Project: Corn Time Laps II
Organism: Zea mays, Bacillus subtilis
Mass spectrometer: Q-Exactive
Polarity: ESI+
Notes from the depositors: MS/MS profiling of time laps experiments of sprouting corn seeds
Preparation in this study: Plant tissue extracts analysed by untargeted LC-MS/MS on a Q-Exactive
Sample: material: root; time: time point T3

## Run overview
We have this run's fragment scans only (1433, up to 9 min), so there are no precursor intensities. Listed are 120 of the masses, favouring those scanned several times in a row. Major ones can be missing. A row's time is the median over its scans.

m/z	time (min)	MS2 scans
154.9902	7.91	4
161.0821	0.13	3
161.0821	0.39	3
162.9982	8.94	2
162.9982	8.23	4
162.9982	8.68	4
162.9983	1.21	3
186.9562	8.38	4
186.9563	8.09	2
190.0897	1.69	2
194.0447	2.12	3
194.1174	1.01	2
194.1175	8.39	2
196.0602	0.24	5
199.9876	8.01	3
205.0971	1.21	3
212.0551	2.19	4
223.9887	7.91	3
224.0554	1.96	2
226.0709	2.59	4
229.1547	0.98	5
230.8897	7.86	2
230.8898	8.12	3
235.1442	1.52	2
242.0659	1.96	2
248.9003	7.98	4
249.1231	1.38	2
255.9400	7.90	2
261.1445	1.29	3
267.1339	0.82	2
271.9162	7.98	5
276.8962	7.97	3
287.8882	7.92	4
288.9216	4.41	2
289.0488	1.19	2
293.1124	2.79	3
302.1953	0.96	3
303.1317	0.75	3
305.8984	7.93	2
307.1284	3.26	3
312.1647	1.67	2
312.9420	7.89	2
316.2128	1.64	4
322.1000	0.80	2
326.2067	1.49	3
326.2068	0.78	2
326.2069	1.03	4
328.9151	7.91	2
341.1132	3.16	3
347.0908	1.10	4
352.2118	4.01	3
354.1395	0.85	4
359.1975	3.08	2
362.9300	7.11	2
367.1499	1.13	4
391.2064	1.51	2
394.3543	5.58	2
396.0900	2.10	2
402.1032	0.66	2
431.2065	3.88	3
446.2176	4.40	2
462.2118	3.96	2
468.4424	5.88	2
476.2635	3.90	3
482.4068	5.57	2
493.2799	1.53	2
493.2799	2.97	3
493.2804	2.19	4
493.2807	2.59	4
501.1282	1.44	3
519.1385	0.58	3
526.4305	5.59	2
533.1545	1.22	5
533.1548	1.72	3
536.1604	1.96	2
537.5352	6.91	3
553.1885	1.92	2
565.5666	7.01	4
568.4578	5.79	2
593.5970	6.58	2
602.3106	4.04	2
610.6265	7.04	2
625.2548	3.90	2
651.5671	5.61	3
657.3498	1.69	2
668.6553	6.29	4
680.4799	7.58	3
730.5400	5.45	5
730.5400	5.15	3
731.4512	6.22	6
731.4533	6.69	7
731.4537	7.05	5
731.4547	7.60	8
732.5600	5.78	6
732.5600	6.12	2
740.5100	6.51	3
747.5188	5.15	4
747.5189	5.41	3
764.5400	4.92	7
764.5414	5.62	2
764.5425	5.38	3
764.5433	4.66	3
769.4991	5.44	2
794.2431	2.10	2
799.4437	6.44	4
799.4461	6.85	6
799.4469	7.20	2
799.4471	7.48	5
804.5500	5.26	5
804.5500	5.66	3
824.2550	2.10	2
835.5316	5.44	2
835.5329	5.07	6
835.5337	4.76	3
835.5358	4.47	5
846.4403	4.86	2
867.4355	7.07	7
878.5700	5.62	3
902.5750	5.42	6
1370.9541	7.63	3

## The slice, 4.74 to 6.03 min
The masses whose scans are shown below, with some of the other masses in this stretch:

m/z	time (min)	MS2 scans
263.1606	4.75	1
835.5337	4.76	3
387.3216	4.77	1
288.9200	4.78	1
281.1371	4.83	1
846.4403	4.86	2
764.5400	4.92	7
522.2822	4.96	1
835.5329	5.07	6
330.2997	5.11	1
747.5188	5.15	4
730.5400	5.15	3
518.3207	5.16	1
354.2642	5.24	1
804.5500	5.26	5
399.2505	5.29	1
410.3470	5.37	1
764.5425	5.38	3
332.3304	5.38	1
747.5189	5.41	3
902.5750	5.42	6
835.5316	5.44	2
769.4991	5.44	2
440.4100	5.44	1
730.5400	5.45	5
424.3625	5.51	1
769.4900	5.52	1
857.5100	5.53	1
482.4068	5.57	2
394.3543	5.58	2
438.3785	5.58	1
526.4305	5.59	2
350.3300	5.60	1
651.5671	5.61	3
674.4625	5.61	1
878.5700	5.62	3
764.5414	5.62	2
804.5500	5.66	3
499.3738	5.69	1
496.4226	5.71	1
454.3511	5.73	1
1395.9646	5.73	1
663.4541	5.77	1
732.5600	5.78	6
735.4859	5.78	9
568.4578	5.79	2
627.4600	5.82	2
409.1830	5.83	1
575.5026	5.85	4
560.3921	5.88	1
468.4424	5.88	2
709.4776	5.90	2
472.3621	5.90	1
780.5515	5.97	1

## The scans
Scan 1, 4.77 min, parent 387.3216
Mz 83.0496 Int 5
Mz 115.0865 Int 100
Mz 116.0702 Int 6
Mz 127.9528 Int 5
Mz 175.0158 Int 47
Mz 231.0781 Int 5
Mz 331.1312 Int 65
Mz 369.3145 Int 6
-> [M+H]+ of C21H42N2O4; a weak lead is 3-hydroxyhexadecanoyl ornithine, CCCCCCCCCCCCCC(O)CC(=O)NC(CCCN)C(=O)O or something close to it. Much of the strong signal is not assigned to this ion.

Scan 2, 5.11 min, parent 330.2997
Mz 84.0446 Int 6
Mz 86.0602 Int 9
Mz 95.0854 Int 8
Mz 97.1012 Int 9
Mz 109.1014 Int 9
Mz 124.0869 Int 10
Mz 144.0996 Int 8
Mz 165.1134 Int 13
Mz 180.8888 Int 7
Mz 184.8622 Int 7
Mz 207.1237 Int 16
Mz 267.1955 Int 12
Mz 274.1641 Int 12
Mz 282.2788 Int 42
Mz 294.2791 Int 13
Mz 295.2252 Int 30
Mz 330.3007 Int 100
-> Ion formula C19H40NO3+; adduct and structure open.

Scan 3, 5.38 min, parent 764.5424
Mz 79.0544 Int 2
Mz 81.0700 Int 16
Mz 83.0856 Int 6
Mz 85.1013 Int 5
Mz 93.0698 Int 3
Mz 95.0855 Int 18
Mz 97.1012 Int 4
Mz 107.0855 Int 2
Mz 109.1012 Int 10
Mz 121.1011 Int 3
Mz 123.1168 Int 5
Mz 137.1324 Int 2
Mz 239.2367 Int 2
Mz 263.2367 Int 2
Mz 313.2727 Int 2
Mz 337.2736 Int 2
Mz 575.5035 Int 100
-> PG 34:2, C40H75O10P, [M+NH4]+; phosphatidylglycerol (or its isomer BMP) by its class-specific fragments.
Peaks: 81.0700 C6H9+ | 83.0856 C6H11+ | 85.1013 C6H13+ | 95.0855 C7H11+ | 109.1012 C8H13+ | 123.1168 C9H15+ | 575.5035 C37H67O4+

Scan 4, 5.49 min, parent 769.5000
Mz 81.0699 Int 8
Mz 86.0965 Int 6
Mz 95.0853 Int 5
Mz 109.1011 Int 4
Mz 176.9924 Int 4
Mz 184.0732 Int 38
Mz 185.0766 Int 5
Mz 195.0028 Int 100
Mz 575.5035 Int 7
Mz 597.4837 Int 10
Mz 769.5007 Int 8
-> Elutes with scan 3, and together they fit one molecule, C40H75O10P, as [M+NH4]+ there and [M+Na]+ here. Going by this scan only: Small ions: 86.0965 C5H12N+, 81.0699 C6H9+. No confident formula. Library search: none.

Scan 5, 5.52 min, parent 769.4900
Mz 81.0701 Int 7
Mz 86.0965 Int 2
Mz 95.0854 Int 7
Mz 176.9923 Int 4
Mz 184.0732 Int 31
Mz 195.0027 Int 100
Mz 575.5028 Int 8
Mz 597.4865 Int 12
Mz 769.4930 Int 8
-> Small ions: 95.0854 C7H11+, 81.0701 C6H9+. No confident formula. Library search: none.

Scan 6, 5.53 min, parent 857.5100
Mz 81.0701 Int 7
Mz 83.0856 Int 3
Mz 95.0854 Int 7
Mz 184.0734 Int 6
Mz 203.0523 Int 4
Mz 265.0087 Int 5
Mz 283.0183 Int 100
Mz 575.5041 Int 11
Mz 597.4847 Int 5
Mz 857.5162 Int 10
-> Best ion formula, uncertain: C43H79NaO13P+. A better scan would help confirm this. (p = 0.64).
Peaks: 81.0701 C6H9+ | 95.0854 C7H11+ | 203.0523 C6H12NaO6+ | 265.0087 C6H11NaO8P+ | 283.0183 C6H13NaO9P+ | 575.5041 C37H67O4+ | 857.5162 C43H79NaO13P+ (precursor)

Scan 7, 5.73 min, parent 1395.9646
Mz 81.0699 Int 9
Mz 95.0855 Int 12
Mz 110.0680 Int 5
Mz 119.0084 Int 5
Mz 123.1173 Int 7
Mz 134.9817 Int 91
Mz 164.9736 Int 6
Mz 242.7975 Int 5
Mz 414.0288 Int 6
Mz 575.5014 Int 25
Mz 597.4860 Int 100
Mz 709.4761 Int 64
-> Best ion formula, uncertain: C76H142NaO16P2+. This ion alone may not settle the call. Much of the strong signal is not assigned to this ion.

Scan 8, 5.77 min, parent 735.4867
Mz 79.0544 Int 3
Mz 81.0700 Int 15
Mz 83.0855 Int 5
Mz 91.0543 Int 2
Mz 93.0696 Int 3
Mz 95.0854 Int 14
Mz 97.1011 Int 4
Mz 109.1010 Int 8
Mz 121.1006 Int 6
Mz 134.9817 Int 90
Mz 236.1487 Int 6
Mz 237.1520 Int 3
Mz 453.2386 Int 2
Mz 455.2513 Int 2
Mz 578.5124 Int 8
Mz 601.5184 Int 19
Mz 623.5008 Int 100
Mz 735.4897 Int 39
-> Small ions: 121.1006 C9H13+, 109.1010 C8H13+, 95.0854 C7H11+, 81.0700 C6H9+. No confident formula. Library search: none.

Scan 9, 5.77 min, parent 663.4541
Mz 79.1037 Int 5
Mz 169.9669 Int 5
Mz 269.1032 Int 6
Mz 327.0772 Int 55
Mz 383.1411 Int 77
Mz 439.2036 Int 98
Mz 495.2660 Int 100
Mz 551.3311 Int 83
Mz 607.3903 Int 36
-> Likely Tris(2,4-di-tert-butylphenyl)phosphate, CC(C)(C)c1ccc(OP(=O)(Oc2ccc(C(C)(C)C)cc2C(C)(C)C)Oc2ccc(C(C)(C)C)cc2C(C)(C)C)c(C(C)(C)C)c1 or a close isomer (C42H63O4P, [M+H]+). (p = 0.78).
Peaks: 327.0772 C18H16O4P+ | 383.1411 C22H24O4P+ | 439.2036 C26H32O4P+ | 495.2660 C30H40O4P+ | 607.3903 C38H56O4P+
Structure candidates for C42H63O4P [M+H]+, most likely first: Tris(2,4-di-tert-butylphenyl)phosphate, CC(C)(C)c1ccc(OP(=O)(Oc2ccc(C(C)(C)C)cc2C(C)(C)C)Oc2ccc(C(C)(C)C)cc2C(C)(C)C)c(C(C)(C)C)c1 40% | tris(3,5-ditert-butylphenyl) phosphate, CC(C)(C)c1cc(OP(=O)(Oc2cc(C(C)(C)C)cc(C(C)(C)C)c2)Oc2cc(C(C)(C)C)cc(C(C)(C)C)c2)cc(C(C)(C)C)c1 5% | tris[2-(2,4,4-trimethylpentan-2-yl)phenyl] phosphate, CC(C)(C)CC(C)(C)c1ccccc1OP(=O)(Oc1ccccc1C(C)(C)CC(C)(C)C)Oc1ccccc1C(C)(C)CC(C)(C)C 5% | not listed 50%

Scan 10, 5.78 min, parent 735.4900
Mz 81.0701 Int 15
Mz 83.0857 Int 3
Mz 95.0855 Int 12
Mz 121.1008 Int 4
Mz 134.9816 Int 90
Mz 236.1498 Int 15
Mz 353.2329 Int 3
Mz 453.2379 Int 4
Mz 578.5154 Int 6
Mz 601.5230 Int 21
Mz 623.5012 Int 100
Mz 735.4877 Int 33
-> Best ion formula, uncertain: C40H73NaO8P+. This ion alone may not settle the call.

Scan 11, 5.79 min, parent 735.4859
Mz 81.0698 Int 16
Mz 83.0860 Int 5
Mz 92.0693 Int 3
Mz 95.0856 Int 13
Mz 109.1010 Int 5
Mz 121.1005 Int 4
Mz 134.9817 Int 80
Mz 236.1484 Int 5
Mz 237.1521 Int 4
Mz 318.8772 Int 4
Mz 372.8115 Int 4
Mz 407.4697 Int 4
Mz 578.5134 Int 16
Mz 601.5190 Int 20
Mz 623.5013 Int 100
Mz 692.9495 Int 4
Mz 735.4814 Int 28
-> Small ions: 95.0856 C7H11+, 81.0698 C6H9+. No confident formula. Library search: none.

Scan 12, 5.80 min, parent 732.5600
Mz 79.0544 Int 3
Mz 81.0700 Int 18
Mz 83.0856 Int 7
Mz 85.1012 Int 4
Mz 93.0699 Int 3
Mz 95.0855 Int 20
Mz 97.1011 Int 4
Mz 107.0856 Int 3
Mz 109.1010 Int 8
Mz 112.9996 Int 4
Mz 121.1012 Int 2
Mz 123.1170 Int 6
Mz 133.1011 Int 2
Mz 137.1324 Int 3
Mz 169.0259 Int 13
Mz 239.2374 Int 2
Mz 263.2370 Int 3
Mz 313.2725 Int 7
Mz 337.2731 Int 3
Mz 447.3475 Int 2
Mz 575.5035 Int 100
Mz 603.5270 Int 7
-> Small ions: 123.1170 C9H15+, 109.1010 C8H13+, 95.0855 C7H11+, 83.0856 C6H11+, 81.0700 C6H9+. No confident formula. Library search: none.

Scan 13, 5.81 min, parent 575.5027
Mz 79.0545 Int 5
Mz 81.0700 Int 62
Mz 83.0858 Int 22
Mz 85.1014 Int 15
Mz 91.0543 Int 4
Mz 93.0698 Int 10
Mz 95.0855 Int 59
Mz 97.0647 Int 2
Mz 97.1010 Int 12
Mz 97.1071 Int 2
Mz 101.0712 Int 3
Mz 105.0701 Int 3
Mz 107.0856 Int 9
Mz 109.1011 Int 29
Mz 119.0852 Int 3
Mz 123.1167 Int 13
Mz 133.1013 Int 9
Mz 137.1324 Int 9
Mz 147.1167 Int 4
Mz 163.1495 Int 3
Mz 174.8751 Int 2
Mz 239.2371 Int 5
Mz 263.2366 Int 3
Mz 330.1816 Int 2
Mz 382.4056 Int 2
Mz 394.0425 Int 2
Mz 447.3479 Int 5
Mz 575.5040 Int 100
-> Best ion formula, uncertain: C37H67O4+. This spectrum alone may not be enough to confirm it. (p = 0.73).
Peaks: 79.0545 C6H7+ | 81.0700 C6H9+ | 83.0858 C6H11+ | 85.1014 C6H13+ | 91.0543 C7H7+ | 93.0698 C7H9+ | 95.0855 C7H11+ | 97.1010 C7H13+ | 105.0701 C8H9+ | 107.0856 C8H11+ | 109.1011 C8H13+ | 119.0852 C9H11+ | 123.1167 C9H15+ | 133.1013 C10H13+ | 137.1324 C10H17+ | 147.1167 C11H15+ | 239.2371 C16H31O+ | 263.2366 C18H31O+ | 447.3479 C28H47O4+ | 575.5040 C37H67O4+ (precursor)

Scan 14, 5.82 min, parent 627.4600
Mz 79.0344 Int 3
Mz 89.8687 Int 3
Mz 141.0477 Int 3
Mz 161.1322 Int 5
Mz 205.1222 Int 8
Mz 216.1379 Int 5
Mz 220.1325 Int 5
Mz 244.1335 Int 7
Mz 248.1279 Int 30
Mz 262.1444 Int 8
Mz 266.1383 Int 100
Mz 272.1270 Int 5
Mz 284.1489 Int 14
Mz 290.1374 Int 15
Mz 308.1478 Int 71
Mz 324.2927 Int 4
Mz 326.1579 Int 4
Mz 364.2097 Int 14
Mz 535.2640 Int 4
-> Best ion formula, uncertain: C37H64NaO6+. This ion alone may not settle the call. Much of the strong signal is not assigned to this ion.

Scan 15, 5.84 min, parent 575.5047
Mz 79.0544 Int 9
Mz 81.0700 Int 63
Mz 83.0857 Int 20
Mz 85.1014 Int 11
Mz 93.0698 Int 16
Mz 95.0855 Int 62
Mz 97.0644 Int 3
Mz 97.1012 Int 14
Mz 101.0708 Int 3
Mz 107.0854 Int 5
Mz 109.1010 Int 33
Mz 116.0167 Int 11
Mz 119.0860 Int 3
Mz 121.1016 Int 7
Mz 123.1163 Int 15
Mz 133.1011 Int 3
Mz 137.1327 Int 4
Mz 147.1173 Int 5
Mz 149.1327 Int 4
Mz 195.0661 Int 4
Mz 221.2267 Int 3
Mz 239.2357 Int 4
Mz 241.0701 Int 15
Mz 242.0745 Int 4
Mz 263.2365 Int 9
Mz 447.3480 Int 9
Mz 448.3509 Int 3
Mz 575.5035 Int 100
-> Best ion formula, uncertain: C37H67O4+. This spectrum alone may not be enough to confirm it. (p = 0.70).
Peaks: 79.0544 C6H7+ | 81.0700 C6H9+ | 83.0857 C6H11+ | 85.1014 C6H13+ | 93.0698 C7H9+ | 95.0855 C7H11+ | 97.0644 C6H9O+ | 97.1012 C7H13+ | 107.0854 C8H11+ | 109.1010 C8H13+ | 119.0860 C9H11+ | 121.1016 C9H13+ | 123.1163 C9H15+ | 133.1011 C10H13+ | 137.1327 C10H17+ | 147.1173 C11H15+ | 149.1327 C11H17+ | 195.0661 C10H11O4+ | 221.2267 C16H29+ | 239.2357 C16H31O+ | 263.2365 C18H31O+ | 447.3480 C28H47O4+ | 575.5035 C37H67O4+ (precursor)

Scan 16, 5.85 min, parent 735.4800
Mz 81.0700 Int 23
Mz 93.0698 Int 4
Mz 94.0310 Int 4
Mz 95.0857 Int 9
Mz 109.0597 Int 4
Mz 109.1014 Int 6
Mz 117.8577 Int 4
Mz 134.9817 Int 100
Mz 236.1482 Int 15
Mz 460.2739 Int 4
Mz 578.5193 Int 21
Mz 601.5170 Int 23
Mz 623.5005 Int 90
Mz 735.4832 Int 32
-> Small ions: 109.1014 C8H13+, 95.0857 C7H11+, 81.0700 C6H9+. No confident formula. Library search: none.

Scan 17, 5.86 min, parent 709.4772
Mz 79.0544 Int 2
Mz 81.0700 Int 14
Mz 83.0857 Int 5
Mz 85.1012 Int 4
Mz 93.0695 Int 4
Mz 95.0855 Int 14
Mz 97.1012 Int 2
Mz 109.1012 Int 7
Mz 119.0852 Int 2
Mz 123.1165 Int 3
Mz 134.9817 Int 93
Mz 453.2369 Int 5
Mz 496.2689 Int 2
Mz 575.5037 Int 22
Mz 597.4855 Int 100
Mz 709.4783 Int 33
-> Likely formula C38H71O8P ([M+Na]+, ion C38H71NaO8P+). (p = 0.99).
Peaks: 81.0700 C6H9+ | 83.0857 C6H11+ | 95.0855 C7H11+ | 109.1012 C8H13+ | 134.9817 CH5NaO4P+ | 453.2369 C22H39NaO6P+ | 575.5037 C37H67O4+ | 709.4783 C38H71NaO8P+ (precursor)

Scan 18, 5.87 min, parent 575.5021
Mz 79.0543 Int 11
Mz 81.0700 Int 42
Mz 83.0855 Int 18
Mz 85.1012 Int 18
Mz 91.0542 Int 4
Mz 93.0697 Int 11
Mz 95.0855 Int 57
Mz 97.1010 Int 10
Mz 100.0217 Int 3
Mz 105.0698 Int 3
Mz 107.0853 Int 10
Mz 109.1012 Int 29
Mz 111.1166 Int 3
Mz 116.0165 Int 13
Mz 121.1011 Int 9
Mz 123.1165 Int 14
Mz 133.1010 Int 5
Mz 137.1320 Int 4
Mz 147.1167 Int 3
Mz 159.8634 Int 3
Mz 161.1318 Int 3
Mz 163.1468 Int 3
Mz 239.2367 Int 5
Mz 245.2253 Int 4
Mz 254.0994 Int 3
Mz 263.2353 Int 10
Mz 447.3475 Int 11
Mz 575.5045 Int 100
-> Best ion formula, uncertain: C37H67O4+. This spectrum alone may not be enough to confirm it. (p = 0.65).
Peaks: 79.0543 C6H7+ | 81.0700 C6H9+ | 83.0855 C6H11+ | 85.1012 C6H13+ | 91.0542 C7H7+ | 93.0697 C7H9+ | 95.0855 C7H11+ | 97.1010 C7H13+ | 105.0698 C8H9+ | 107.0853 C8H11+ | 109.1012 C8H13+ | 111.1166 C8H15+ | 121.1011 C9H13+ | 123.1165 C9H15+ | 133.1010 C10H13+ | 137.1320 C10H17+ | 147.1167 C11H15+ | 161.1318 C12H17+ | 239.2367 C16H31O+ | 245.2253 C18H29+ | 447.3475 C28H47O4+ | 575.5045 C37H67O4+ (precursor)

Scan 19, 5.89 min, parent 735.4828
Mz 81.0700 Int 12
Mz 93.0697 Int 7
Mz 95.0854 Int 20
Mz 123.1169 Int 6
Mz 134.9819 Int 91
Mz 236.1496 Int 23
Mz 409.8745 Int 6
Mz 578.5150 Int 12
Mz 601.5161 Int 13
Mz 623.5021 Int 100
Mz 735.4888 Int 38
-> Best ion formula, uncertain: C40H71NaO8P+. What was isolated is the M+2 isotope of that ion. (p = 0.58)

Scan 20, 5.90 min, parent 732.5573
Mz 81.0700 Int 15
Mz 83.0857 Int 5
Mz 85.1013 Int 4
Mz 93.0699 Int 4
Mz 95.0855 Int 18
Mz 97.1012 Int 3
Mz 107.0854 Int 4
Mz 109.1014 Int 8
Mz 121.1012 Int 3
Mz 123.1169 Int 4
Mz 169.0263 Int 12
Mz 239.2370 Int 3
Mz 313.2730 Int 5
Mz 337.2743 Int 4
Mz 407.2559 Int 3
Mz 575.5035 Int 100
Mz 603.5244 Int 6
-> Likely formula C40H75O8P ([M+NH4]+, ion C40H79NO8P+). (p = 0.97).
Peaks: 81.0700 C6H9+ | 83.0857 C6H11+ | 85.1013 C6H13+ | 95.0855 C7H11+ | 109.1014 C8H13+ | 123.1169 C9H15+ | 169.0263 C4H10O5P+ | 313.2730 C19H37O3+ | 575.5035 C37H67O4+

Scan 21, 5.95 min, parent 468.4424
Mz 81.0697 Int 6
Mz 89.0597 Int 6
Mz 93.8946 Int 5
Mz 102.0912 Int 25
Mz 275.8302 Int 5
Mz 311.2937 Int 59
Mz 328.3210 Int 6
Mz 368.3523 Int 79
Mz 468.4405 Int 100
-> Likely CCCCCCCCCCCCCCCCCC(=O)OCCN1C(C)(C)CC(O)CC1(C)C or a close isomer (C29H57NO3, [M+H]+). (p = 0.70).
Peaks: 81.0697 C6H9+ | 102.0912 C5H12NO+ | 311.2937 C20H39O2+ | 328.3210 C20H42NO2+ | 368.3523 C23H46NO2+ | 468.4405 C29H58NO3+ (precursor)

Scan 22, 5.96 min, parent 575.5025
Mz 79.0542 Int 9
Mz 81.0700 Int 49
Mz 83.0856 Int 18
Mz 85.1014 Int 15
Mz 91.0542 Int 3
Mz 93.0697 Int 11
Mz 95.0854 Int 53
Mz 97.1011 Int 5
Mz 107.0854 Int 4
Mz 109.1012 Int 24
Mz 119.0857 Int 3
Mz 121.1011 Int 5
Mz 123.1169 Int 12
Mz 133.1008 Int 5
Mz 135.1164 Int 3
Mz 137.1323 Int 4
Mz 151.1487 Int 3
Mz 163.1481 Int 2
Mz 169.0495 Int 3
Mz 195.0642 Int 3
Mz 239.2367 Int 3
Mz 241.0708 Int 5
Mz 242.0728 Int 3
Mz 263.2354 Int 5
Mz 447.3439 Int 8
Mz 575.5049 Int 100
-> Best ion formula, uncertain: C37H67O4+. This spectrum alone may not be enough to confirm it. (p = 0.71).
Peaks: 79.0542 C6H7+ | 81.0700 C6H9+ | 83.0856 C6H11+ | 85.1014 C6H13+ | 91.0542 C7H7+ | 93.0697 C7H9+ | 95.0854 C7H11+ | 97.1011 C7H13+ | 107.0854 C8H11+ | 109.1012 C8H13+ | 119.0857 C9H11+ | 121.1011 C9H13+ | 123.1169 C9H15+ | 133.1008 C10H13+ | 135.1164 C10H15+ | 137.1323 C10H17+ | 151.1487 C11H19+ | 163.1481 C12H19+ | 169.0495 C8H9O4+ | 195.0642 C10H11O4+ | 239.2367 C16H31O+ | 575.5049 C37H67O4+ (precursor)

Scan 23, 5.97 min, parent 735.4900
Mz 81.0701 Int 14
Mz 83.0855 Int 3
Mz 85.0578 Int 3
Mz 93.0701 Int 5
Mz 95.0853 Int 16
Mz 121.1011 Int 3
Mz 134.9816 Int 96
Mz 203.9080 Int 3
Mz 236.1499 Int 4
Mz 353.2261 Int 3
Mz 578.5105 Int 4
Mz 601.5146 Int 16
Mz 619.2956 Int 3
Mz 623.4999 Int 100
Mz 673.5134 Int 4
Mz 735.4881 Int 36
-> Small ions: 95.0853 C7H11+, 93.0701 C7H9+, 81.0701 C6H9+. No confident formula. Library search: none.

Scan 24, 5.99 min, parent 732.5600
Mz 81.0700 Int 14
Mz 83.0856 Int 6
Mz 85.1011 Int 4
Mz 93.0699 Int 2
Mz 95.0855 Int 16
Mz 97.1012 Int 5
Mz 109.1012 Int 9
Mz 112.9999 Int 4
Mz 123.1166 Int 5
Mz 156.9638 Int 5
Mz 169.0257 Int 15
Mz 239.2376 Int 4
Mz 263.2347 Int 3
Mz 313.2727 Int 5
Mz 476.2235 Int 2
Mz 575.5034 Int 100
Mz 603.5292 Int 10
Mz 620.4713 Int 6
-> Small ions: 123.1166 C9H15+, 109.1012 C8H13+, 95.0855 C7H11+, 83.0856 C6H11+, 81.0700 C6H9+. No confident formula. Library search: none.

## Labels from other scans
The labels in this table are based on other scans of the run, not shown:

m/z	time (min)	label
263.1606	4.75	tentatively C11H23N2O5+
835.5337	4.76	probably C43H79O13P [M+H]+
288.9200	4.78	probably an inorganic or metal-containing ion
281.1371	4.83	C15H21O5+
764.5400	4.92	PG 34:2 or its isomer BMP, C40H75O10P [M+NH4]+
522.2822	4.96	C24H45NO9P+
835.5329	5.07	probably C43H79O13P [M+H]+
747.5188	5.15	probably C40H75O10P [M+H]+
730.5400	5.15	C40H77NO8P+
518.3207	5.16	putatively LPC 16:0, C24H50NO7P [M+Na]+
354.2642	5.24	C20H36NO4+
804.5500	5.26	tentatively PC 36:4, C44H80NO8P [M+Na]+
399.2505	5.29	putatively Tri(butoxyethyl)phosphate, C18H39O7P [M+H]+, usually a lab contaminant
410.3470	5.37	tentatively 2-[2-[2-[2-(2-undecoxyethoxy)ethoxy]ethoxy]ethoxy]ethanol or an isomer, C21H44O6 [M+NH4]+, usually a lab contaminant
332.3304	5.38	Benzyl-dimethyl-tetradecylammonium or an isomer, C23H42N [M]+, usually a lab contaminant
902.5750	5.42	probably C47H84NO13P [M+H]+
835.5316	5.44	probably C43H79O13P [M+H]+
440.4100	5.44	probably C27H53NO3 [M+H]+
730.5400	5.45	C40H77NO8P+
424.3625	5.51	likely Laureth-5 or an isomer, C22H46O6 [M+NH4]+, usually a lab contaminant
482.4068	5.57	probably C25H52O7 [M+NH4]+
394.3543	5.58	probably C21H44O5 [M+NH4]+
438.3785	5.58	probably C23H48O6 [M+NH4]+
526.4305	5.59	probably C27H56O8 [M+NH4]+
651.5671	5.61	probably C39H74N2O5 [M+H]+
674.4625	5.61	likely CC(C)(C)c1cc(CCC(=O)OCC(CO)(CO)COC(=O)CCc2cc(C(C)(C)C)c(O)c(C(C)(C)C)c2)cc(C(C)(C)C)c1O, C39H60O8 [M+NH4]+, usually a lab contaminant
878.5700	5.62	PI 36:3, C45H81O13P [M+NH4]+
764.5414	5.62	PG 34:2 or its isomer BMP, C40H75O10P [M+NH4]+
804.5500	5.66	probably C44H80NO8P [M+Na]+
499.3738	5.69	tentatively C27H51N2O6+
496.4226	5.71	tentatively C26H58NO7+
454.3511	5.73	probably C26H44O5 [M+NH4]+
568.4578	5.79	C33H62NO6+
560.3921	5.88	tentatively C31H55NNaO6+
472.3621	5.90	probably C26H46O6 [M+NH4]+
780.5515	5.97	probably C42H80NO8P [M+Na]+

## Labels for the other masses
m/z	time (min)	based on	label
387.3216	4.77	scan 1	tentatively 3-hydroxyhexadecanoyl ornithine or an isomer, C21H42N2O4 [M+H]+ (the spectrum may be mixed)
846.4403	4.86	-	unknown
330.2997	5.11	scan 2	probably C19H40NO3+
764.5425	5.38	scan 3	PG 34:2 or its isomer BMP, C40H75O10P [M+NH4]+
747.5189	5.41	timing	probably [M+H]+ of the molecule that gives 764.5425 (PG 34:2 or its isomer BMP)
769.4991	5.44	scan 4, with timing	probably [M+Na]+ of the molecule that gives 764.5425 (PG 34:2 or its isomer BMP)
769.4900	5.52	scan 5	unknown
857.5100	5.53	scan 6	tentatively C43H79NaO13P+
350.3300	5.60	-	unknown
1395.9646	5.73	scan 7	tentatively C76H142NaO16P2+ (the spectrum may be mixed)
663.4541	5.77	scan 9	likely Tris(2,4-di-tert-butylphenyl)phosphate or an isomer, C42H63O4P [M+H]+, usually a lab contaminant
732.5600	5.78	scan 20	probably C40H75O8P [M+NH4]+
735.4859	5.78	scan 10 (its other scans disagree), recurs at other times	tentatively C40H73NaO8P+ (perhaps background, or a peak's tail)
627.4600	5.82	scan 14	tentatively C37H64NaO6+ (the spectrum may be mixed)
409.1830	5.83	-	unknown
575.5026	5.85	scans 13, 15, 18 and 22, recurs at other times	tentatively C37H67O4+ (perhaps background, or a peak's tail)
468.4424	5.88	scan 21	likely CCCCCCCCCCCCCCCCCC(=O)OCCN1C(C)(C)CC(O)CC1(C)C or an isomer, C29H57NO3 [M+H]+, usually a lab contaminant
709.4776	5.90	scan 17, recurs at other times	probably C38H71O8P [M+Na]+ (perhaps background, or a peak's tail)

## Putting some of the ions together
- At 5.38 min, 3 masses probably come from one molecule, PG 34:2 or its isomer BMP (C40H75O10P): 764.5425 [M+NH4]+, 747.5189 [M+H]+ and 769.4991 [M+Na]+.